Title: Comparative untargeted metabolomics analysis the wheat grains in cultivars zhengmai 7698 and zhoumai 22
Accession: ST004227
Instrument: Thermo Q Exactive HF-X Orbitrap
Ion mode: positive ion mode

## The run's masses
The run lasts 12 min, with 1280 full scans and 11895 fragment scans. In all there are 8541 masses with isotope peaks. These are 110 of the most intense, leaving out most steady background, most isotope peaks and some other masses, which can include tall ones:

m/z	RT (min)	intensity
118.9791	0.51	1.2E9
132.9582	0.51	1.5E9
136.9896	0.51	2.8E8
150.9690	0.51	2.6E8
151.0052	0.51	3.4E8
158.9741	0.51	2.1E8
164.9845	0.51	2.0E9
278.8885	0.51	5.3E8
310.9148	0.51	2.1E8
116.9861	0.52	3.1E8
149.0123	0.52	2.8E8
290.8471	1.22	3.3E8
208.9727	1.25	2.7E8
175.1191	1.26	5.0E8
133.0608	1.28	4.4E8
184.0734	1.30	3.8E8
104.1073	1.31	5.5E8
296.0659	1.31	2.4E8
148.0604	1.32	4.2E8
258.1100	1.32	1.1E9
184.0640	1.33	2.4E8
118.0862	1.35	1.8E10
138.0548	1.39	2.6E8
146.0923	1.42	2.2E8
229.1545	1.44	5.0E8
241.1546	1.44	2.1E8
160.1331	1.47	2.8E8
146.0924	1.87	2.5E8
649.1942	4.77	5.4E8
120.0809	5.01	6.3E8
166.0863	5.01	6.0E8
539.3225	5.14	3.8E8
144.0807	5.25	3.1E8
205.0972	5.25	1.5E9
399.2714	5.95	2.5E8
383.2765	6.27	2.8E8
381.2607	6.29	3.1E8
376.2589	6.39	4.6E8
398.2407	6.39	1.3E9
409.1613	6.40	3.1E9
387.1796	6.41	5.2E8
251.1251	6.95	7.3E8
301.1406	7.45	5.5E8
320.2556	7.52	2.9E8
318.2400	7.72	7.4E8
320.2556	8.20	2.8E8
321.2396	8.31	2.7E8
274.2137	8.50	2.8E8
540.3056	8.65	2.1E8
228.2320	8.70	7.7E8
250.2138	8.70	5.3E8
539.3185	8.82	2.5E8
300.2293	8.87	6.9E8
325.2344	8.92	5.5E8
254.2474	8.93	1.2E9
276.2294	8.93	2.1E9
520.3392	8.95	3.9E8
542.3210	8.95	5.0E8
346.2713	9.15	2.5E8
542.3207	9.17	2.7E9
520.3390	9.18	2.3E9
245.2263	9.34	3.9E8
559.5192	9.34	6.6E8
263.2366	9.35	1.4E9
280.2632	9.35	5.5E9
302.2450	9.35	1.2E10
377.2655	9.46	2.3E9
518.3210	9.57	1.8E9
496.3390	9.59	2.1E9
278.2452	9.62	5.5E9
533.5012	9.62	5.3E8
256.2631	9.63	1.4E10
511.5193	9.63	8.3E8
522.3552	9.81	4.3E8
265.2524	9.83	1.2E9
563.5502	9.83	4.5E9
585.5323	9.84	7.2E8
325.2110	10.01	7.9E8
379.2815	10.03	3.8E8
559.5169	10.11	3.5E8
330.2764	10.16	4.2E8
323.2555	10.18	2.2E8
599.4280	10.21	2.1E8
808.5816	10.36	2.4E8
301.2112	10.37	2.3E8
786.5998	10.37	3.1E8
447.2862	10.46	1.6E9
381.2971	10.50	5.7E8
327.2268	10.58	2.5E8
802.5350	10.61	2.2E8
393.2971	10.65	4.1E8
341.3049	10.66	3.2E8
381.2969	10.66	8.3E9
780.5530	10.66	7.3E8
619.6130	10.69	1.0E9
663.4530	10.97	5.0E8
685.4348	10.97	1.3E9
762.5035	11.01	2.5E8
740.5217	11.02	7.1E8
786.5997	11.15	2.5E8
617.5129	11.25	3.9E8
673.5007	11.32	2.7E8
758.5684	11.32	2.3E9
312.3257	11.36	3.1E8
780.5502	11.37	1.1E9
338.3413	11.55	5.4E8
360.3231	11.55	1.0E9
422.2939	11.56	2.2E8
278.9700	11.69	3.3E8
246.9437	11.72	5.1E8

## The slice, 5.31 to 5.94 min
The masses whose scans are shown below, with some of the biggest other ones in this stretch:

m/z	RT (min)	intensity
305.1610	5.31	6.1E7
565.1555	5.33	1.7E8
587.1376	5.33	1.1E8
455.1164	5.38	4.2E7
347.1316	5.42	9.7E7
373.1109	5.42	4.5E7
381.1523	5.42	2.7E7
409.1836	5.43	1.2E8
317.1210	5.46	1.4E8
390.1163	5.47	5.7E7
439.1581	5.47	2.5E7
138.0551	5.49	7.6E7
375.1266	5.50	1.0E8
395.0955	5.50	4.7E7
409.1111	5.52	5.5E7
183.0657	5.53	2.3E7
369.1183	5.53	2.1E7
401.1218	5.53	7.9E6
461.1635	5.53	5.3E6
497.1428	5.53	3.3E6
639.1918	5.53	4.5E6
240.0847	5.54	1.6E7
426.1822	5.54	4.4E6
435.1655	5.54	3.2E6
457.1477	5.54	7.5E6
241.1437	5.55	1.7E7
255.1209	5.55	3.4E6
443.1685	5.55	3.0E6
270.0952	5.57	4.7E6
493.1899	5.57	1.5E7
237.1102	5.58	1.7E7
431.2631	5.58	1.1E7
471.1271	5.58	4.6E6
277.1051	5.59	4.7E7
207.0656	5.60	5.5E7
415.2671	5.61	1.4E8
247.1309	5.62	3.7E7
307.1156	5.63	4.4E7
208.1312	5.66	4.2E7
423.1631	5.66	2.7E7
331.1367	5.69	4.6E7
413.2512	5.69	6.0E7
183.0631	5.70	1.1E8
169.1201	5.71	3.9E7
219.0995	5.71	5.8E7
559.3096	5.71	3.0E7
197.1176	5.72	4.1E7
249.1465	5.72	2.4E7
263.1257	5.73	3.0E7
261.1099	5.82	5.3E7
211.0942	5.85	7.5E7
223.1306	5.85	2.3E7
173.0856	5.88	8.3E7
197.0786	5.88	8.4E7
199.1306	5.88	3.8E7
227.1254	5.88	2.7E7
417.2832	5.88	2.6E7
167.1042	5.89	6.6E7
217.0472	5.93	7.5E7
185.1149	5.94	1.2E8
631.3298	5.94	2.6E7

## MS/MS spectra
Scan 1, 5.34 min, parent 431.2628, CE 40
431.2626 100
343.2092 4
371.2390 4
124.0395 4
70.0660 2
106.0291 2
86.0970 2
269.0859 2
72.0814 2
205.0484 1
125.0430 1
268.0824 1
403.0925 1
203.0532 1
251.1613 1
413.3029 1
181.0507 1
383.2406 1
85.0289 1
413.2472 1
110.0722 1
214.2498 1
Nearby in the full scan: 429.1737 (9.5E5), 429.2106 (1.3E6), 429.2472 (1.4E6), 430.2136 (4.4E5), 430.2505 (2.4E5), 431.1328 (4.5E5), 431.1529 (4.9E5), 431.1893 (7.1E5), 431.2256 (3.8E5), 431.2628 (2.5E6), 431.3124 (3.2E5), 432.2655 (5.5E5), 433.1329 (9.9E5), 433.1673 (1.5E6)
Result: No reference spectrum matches. No formula scored well. Low-mass fragments fit 124.0395 C6H6NO2+, 86.0970 C5H12N+, 85.0289 C4H5O2+, 72.0814 C4H10N+, 70.0660 C4H8N+. Often a marker: 86.0970 (leucine or isoleucine immonium), 70.0660 (proline immonium); isomers are possible.

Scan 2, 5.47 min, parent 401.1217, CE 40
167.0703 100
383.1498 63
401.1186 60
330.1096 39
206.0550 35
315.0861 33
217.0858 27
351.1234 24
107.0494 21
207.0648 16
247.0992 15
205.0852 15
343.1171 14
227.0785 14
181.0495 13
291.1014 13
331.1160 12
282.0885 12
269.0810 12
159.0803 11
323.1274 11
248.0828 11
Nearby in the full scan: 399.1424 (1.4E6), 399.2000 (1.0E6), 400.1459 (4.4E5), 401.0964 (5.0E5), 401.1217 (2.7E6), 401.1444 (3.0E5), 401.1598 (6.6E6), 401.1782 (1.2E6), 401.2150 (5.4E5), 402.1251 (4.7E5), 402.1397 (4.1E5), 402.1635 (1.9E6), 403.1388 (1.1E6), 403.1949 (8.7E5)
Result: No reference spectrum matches. No formula scored well. Low-mass fragments fit 107.0494 C7H7O+. The spectrum may be mixed.

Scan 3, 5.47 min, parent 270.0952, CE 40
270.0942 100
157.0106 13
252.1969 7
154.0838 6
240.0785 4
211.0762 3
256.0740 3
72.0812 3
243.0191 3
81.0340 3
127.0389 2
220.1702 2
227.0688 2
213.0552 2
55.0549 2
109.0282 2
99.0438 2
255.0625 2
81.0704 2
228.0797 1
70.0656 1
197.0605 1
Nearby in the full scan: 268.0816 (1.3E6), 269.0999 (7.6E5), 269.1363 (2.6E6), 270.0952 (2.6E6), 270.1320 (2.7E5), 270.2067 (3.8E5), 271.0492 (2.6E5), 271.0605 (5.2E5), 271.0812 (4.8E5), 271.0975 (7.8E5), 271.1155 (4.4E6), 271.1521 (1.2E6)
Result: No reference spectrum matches. No formula scored well. Low-mass fragments fit 81.0704 C6H9+, 81.0340 C5H5O+, 72.0812 C4H10N+, 70.0656 C4H8N+, 55.0549 C4H7+.

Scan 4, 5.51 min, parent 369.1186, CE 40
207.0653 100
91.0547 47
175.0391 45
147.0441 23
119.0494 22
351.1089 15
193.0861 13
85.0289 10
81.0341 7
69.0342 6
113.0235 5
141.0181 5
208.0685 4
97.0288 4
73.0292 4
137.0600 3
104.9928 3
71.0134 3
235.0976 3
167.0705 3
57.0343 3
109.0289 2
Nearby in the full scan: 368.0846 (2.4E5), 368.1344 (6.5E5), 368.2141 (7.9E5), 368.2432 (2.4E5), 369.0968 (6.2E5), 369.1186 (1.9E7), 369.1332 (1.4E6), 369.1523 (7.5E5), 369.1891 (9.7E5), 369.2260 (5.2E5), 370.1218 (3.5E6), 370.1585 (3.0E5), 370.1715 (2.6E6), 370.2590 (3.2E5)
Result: Composition C17H21O9+; not identified further. Class: Cinnamic acids and derivatives.
Peak assignments: 69.0342 C4H5O+; 81.0341 C5H5O+; 85.0289 C4H5O2+; 91.0547 C7H7+; 97.0288 C5H5O2+; 113.0235 C5H5O3+; 119.0494 C8H7O+; 141.0181 C6H5O4+; 147.0441 C9H7O2+; 175.0391 C10H7O3+; 193.0861 C11H13O3+; 207.0653 C11H11O4+; 351.1089 C17H19O8+ (loss of H2O)

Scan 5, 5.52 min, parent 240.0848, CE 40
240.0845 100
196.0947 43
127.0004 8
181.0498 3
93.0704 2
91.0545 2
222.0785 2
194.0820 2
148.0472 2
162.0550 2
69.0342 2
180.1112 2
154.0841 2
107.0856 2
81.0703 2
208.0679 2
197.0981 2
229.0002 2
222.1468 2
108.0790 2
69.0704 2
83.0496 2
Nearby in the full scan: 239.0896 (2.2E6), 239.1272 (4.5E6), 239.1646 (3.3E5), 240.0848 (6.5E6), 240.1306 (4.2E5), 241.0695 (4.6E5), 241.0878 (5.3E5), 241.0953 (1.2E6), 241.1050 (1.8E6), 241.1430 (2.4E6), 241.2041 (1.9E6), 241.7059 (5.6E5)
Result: C9H15NNaO5+; most likely C9H15NO5 as [M+Na]+. No structure assigned. Class: Carboxylic acids and derivatives.
Ranked candidates for C9H15NO5 [M+Na]+: 2-[(2-carboxyacetyl)amino]-3-methylpentanoic acid, CCC(C)C(NC(=O)CC(=O)O)C(=O)O (in silico) (0.07); 2-[(2-carboxyacetyl)amino]-4-methylpentanoic acid, CC(C)CC(NC(=O)CC(=O)O)C(=O)O (in silico) (0.05); not listed (0.88)
Peak assignments: 69.0342 C4H5O+; 81.0703 C6H9+; 91.0545 C7H7+; 93.0704 C7H9+; 107.0856 C8H11+; 127.0004 C3H4NaO4+; 154.0841 C6H13NNaO2+ (loss of C3H2O3); 162.0550 C9H8NO2+; 181.0498 C9H9O4+; 196.0947 C8H15NNaO3+ (loss of CO2); 240.0845 C9H15NNaO5+ (precursor)

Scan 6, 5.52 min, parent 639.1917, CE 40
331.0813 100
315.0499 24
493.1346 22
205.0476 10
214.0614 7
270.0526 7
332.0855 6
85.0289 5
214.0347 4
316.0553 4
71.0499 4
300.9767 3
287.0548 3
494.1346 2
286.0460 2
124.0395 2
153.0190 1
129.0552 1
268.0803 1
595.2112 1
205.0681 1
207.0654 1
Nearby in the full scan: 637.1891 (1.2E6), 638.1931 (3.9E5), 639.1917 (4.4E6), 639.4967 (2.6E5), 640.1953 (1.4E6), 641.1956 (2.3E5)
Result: [M+H]+ of C29H34O16; a weak lead is Tricin 7-rutinoside, COc1cc(-c2cc(=O)c3c(O)cc(OC4OC(COC5OC(C)C(O)C(O)C5O)C(O)C(O)C4O)cc3o2)cc(OC)c1O or something close to it. Class: Flavonoids.
Ranked candidates for C29H34O16 [M+H]+: Tricin 7-rutinoside, COc1cc(-c2cc(=O)c3c(O)cc(OC4OC(COC5OC(C)C(O)C(O)C5O)C(O)C(O)C4O)cc3o2)cc(OC)c1O (0.34); not listed (0.66)
Peak assignments: 85.0289 C4H5O2+; 315.0499 C16H11O7+; 331.0813 C17H15O7+; 493.1346 C23H25O12+

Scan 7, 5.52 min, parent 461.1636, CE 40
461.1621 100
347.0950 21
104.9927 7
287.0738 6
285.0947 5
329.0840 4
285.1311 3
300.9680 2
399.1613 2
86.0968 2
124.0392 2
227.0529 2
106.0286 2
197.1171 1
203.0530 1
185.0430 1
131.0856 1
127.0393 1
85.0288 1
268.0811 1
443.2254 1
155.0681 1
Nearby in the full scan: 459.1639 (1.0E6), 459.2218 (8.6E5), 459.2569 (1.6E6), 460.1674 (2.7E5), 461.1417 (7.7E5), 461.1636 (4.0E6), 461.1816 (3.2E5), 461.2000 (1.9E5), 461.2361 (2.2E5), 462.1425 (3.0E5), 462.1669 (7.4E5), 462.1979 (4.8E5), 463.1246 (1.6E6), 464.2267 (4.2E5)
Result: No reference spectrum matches. No formula scored well. Neutral losses: C6H8O6 to 285.1311. Low-mass fragments fit 131.0856 C10H11+, 127.0393 C6H7O3+, 86.0968 C5H12N+, 85.0288 C4H5O2+.

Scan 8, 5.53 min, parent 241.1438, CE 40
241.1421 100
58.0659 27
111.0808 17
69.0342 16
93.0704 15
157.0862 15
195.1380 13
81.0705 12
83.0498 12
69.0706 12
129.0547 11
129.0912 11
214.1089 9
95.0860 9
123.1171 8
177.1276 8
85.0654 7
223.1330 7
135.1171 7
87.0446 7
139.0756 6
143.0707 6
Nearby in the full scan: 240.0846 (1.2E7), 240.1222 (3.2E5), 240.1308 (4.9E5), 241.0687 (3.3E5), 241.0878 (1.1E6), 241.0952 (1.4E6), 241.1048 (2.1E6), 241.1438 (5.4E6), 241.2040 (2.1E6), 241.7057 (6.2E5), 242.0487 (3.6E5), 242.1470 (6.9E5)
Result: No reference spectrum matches. No formula scored well. Neutral losses: CH2O2 to 195.1380, C6H10O4 to 95.0860. Low-mass fragments fit 157.0862 C8H13O3+, 143.0707 C7H11O3+, 135.1171 C10H15+, 129.0912 C7H13O2+, 123.1171 C9H15+, 111.0808 C7H11O+, 95.0860 C7H11+, 93.0704 C7H9+, 87.0446 C4H7O2+, 85.0654 C5H9O+, 83.0498 C5H7O+, 81.0705 C6H9+, 69.0706 C5H9+, 69.0342 C4H5O+, 58.0659 C3H8N+. The spectrum may be mixed.

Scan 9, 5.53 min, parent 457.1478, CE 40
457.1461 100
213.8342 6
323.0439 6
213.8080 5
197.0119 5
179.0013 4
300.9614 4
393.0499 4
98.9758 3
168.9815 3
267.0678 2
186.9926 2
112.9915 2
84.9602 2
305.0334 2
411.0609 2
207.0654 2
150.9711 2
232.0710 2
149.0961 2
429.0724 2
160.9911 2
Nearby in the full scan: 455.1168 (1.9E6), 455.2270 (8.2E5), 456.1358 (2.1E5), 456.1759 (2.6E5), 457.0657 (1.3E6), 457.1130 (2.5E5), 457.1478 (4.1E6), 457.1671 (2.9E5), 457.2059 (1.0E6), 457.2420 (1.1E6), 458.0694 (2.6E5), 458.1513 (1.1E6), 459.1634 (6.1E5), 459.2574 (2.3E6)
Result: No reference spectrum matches. No formula scored well.

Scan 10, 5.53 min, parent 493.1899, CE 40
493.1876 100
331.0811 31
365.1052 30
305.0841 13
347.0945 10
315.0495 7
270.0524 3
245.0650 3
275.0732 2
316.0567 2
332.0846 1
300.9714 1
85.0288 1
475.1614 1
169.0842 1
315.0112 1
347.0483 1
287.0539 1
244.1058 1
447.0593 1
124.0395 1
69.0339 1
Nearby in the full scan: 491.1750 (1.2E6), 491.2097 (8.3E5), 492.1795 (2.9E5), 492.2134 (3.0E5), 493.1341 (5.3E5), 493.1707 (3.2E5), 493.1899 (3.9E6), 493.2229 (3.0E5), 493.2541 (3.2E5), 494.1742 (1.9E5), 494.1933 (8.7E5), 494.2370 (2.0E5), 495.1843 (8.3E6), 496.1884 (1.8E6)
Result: C19H34NaO13+; most likely C19H34O13 as [M+Na]+. No structure assigned.
Peak assignments: 245.0650 C10H13O7+; 275.0732 C9H16NaO8+; 305.0841 C10H18NaO9+; 347.0945 C12H20NaO10+; 365.1052 C12H22NaO11+; 493.1876 C19H34NaO13+ (precursor)

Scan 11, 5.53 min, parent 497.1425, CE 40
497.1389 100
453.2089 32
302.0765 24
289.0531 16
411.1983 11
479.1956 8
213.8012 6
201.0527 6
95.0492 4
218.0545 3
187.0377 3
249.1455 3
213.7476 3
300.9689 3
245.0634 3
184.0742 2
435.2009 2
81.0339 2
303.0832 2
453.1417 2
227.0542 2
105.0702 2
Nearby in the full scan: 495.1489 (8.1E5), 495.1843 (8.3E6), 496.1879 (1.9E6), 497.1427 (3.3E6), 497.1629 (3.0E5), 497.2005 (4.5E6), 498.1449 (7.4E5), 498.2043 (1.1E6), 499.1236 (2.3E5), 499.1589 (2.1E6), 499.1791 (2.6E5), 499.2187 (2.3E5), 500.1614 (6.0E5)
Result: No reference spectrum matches. No formula scored well. Low-mass fragments fit 105.0702 C8H9+, 95.0492 C6H7O+, 81.0339 C5H5O+. The spectrum may be mixed.

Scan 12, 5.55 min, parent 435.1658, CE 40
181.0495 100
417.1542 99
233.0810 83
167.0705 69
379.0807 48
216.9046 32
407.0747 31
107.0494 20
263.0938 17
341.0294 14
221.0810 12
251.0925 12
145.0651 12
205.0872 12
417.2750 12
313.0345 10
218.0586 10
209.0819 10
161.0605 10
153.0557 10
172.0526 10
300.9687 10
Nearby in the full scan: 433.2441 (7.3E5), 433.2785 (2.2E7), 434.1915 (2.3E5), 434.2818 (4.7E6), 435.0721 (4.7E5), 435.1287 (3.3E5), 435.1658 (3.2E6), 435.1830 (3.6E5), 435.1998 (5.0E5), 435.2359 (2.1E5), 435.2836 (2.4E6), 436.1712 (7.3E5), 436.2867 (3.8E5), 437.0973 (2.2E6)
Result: C22H27O9+; most likely C22H26O9 as [M+H]+. No structure assigned. Class: Furanoid lignans.
Ranked candidates for C22H26O9 [M+H]+: Ciwujiatone, COc1cc(C(=O)C2COC(c3cc(OC)c(O)c(OC)c3)C2CO)cc(OC)c1O (0.45); not listed (0.55)
Peak assignments: 107.0494 C7H7O+; 145.0651 C10H9O+; 153.0557 C8H9O3+; 161.0605 C10H9O2+; 167.0705 C9H11O3+; 181.0495 C9H9O4+; 205.0872 C12H13O3+; 209.0819 C11H13O4+; 218.0586 C12H10O4+•; 221.0810 C12H13O4+; 233.0810 C13H13O4+; 251.0925 C13H15O5+; 417.1542 C22H25O8+ (loss of H2O)

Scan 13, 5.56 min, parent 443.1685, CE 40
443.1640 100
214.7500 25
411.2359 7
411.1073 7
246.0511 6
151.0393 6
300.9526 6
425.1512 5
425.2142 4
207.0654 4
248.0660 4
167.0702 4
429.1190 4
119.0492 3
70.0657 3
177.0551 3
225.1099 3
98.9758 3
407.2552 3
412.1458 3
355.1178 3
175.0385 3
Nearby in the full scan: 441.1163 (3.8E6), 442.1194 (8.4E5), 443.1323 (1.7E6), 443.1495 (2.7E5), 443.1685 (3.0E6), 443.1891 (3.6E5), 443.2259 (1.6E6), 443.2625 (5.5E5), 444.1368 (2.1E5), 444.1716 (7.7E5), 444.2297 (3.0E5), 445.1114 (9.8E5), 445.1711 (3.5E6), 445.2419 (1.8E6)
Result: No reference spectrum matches. No formula scored well. Low-mass fragments fit 70.0657 C4H8N+. The spectrum may be mixed.

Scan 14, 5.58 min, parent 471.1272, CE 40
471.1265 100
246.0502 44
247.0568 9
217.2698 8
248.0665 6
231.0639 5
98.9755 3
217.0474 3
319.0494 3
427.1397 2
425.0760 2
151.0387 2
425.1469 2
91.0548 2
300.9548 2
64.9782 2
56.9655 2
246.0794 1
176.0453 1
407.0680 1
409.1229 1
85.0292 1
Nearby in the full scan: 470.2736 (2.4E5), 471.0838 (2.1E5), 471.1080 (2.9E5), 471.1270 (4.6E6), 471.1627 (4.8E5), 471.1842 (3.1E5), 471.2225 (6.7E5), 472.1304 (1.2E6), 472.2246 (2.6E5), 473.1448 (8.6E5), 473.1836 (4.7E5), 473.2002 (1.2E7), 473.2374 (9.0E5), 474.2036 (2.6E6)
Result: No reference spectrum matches. Tentative formulas, best first: C16H29N2O10P2+ 0.13.

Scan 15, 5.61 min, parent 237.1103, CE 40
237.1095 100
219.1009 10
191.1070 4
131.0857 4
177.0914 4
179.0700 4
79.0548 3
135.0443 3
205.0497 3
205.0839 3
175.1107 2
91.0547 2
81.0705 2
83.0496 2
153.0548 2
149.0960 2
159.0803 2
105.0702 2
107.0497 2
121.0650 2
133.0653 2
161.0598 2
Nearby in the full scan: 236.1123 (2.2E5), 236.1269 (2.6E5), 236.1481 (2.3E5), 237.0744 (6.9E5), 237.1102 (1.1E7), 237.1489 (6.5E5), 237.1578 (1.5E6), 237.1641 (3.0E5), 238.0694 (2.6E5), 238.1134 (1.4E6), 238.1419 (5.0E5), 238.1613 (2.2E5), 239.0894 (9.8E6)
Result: C11H18NaO4+; most likely C11H18O4 as [M+Na]+. No structure assigned. A better scan would help confirm this.
Peak assignments: 79.0548 C6H7+; 81.0705 C6H9+; 83.0496 C5H7O+; 91.0547 C7H7+; 105.0702 C8H9+; 107.0497 C7H7O+; 121.0650 C8H9O+; 131.0857 C10H11+; 133.0653 C9H9O+; 135.0443 C8H7O2+; 149.0960 C10H13O+; 153.0548 C8H9O3+; 159.0803 C11H11O+; 175.1107 C10H16NaO+ (loss of CH2O3); 177.0914 C11H13O2+; 205.0839 C10H14NaO3+ (loss of CH4O); 237.1095 C11H18NaO4+ (precursor)

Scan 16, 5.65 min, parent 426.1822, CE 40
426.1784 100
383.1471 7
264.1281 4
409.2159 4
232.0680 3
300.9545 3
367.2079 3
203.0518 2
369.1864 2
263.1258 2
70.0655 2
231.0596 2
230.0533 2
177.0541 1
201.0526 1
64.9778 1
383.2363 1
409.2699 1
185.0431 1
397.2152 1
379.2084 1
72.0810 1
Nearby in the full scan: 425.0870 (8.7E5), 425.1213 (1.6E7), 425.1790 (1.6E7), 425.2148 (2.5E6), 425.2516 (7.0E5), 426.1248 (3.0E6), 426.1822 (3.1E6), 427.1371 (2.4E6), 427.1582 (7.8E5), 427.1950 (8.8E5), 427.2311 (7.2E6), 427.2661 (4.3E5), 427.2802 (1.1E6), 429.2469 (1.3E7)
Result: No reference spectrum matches. No formula scored well. Low-mass fragments fit 72.0810 C4H10N+, 70.0655 C4H8N+. Often a marker: 70.0655 (proline immonium); isomers are possible. The spectrum may be mixed.

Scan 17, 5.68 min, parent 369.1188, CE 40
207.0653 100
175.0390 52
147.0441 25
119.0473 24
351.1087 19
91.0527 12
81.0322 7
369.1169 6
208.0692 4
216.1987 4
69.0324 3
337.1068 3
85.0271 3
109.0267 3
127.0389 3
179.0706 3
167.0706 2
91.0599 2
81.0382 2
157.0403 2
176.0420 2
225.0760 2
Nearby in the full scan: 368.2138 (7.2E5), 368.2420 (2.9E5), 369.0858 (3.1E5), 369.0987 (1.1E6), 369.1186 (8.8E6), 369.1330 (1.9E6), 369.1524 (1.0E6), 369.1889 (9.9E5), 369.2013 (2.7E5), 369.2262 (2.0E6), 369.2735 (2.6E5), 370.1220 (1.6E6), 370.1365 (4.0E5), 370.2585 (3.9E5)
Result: Composition C17H21O9+; not identified further.
Peak assignments: 147.0441 C9H7O2+; 175.0390 C10H7O3+; 207.0653 C11H11O4+; 351.1087 C17H19O8+ (loss of H2O); 369.1169 C17H21O9+ (precursor)

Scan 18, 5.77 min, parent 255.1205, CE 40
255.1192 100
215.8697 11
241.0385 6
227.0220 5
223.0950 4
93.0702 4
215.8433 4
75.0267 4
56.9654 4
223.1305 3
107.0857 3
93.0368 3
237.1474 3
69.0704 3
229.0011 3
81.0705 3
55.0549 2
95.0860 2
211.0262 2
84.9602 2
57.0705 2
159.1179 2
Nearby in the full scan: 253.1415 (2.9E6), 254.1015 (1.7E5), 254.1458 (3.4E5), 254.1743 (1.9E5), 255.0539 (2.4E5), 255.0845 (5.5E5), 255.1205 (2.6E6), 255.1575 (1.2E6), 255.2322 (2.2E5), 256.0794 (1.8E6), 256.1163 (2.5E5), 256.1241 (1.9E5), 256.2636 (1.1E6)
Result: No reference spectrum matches. No formula scored well. Neutral losses: CH4O to 223.0950. Low-mass fragments fit 95.0860 C7H11+, 93.0702 C7H9+, 81.0705 C6H9+, 69.0704 C5H9+, 57.0705 C4H9+, 55.0549 C4H7+. The spectrum may be mixed.

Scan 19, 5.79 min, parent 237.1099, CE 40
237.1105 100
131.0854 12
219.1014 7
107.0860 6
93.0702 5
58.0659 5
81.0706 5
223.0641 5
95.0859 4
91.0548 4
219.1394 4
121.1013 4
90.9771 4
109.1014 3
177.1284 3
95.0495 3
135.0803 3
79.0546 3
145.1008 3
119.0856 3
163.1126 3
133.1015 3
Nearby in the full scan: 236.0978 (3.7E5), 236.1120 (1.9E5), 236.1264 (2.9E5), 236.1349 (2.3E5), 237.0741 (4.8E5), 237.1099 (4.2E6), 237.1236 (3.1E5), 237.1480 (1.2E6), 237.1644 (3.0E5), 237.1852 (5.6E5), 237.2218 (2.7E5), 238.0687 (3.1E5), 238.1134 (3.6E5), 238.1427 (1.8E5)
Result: C11H18NaO4+; most likely C11H18O4 as [M+Na]+. No structure assigned. A better scan would help confirm this.
Peak assignments: 79.0546 C6H7+; 81.0706 C6H9+; 91.0548 C7H7+; 93.0702 C7H9+; 95.0495 C6H7O+; 95.0859 C7H11+; 107.0860 C8H11+; 109.1014 C8H13+; 119.0856 C9H11+; 121.1013 C9H13+; 131.0854 C10H11+; 133.1015 C10H13+; 135.0803 C9H11O+; 145.1008 C11H13+; 163.1126 C11H15O+; 237.1105 C11H18NaO4+ (precursor)

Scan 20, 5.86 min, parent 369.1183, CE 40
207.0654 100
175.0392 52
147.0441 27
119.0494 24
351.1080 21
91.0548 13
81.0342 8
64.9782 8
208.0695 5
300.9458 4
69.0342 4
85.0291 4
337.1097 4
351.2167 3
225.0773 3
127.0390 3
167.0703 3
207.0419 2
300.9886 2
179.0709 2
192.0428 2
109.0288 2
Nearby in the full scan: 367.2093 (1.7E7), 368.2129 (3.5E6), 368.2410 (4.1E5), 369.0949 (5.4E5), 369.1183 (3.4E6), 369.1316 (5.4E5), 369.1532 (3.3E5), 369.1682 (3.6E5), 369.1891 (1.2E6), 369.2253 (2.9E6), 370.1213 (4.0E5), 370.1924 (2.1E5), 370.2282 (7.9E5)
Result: Composition C17H21O9+; not identified further. Class: Cinnamic acids and derivatives.
Peak assignments: 81.0342 C5H5O+; 91.0548 C7H7+; 119.0494 C8H7O+; 147.0441 C9H7O2+; 175.0392 C10H7O3+; 207.0654 C11H11O4+; 351.1080 C17H19O8+ (loss of H2O)

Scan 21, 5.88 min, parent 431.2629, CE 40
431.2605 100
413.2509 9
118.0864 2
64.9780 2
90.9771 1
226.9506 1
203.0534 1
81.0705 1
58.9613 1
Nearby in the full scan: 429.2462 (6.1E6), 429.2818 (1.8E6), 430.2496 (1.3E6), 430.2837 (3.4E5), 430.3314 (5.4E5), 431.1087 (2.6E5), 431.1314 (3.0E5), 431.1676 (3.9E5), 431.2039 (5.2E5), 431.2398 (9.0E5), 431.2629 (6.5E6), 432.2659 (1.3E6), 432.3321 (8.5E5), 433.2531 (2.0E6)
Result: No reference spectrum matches. No formula scored well. Low-mass fragments fit 118.0864 C5H12NO2+, 81.0705 C6H9+.

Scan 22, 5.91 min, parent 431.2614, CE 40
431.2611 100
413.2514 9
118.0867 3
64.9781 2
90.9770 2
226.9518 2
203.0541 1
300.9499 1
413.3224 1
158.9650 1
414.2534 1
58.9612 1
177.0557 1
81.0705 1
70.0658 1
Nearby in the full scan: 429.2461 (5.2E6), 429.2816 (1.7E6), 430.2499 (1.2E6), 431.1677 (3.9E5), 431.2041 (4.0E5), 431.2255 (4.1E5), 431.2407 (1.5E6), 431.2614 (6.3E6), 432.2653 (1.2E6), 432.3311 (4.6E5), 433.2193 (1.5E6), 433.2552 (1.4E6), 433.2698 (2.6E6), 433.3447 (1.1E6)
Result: Tentative composition C20H40NaO8+. Another ion of the same compound would help confirm this.

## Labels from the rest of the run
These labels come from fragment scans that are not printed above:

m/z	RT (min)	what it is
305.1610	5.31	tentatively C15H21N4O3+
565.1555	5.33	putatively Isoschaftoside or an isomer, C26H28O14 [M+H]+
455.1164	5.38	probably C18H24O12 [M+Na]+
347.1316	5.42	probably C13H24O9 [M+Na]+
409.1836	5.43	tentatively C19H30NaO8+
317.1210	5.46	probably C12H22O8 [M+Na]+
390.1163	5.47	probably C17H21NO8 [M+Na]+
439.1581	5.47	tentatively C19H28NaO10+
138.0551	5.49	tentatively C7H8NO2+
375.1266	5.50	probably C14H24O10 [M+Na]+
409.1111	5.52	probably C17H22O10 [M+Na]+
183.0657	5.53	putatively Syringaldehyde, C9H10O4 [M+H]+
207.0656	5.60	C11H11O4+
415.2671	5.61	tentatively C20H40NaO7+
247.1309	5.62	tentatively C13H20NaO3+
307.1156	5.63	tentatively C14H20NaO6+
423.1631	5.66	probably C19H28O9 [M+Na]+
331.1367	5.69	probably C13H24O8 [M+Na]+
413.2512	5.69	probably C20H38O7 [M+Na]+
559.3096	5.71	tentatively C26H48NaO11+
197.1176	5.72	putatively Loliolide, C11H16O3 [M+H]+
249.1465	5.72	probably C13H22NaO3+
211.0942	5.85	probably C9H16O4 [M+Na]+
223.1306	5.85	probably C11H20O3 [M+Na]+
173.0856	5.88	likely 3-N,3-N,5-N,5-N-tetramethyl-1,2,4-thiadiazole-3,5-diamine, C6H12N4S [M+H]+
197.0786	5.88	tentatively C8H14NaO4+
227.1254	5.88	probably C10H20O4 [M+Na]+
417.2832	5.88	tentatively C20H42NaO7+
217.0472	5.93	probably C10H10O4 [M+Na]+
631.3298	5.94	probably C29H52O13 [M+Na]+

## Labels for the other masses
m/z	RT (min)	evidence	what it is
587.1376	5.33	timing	probably [M+Na]+ of the molecule that gives 565.1555 (putatively Isoschaftoside or an isomer)
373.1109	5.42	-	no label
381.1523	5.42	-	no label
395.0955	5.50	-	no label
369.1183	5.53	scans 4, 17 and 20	C17H21O9+
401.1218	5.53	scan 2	no label
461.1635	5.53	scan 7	no label
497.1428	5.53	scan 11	no label
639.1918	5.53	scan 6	tentatively Tricin 7-rutinoside or an isomer, C29H34O16 [M+H]+
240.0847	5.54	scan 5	probably C9H15NO5 [M+Na]+
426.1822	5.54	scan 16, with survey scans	probably an isotope peak of 425.1789
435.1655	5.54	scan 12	probably C22H26O9 [M+H]+
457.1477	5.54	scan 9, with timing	probably [M+Na]+ of the molecule that gives 435.1655 (C22H26O9)
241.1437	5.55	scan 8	no label
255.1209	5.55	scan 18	no label
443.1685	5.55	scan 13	no label
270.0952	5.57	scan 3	no label
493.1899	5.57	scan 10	probably C19H34O13 [M+Na]+
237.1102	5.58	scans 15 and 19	probably C11H18O4 [M+Na]+
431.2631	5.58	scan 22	tentatively C20H40NaO8+
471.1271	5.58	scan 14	no label
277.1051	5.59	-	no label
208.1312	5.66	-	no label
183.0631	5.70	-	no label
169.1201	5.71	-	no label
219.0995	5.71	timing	probably [M+Na]+ of the molecule that gives 197.1176 (putatively Loliolide)
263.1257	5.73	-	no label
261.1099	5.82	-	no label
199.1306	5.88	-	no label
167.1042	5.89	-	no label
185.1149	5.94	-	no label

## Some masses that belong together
- At 5.33 min, 2 masses probably come from one molecule, putatively Isoschaftoside or an isomer (C26H28O14): 565.1555 [M+H]+ and 587.1376 [M+Na]+.
- At 5.54 min, 2 masses probably come from one molecule, C22H26O9: 435.1655 [M+H]+ and 457.1477 [M+Na]+.
- At 5.72 min, 2 masses probably come from one molecule, putatively Loliolide (C11H16O3): 197.1176 [M+H]+ and 219.0995 [M+Na]+.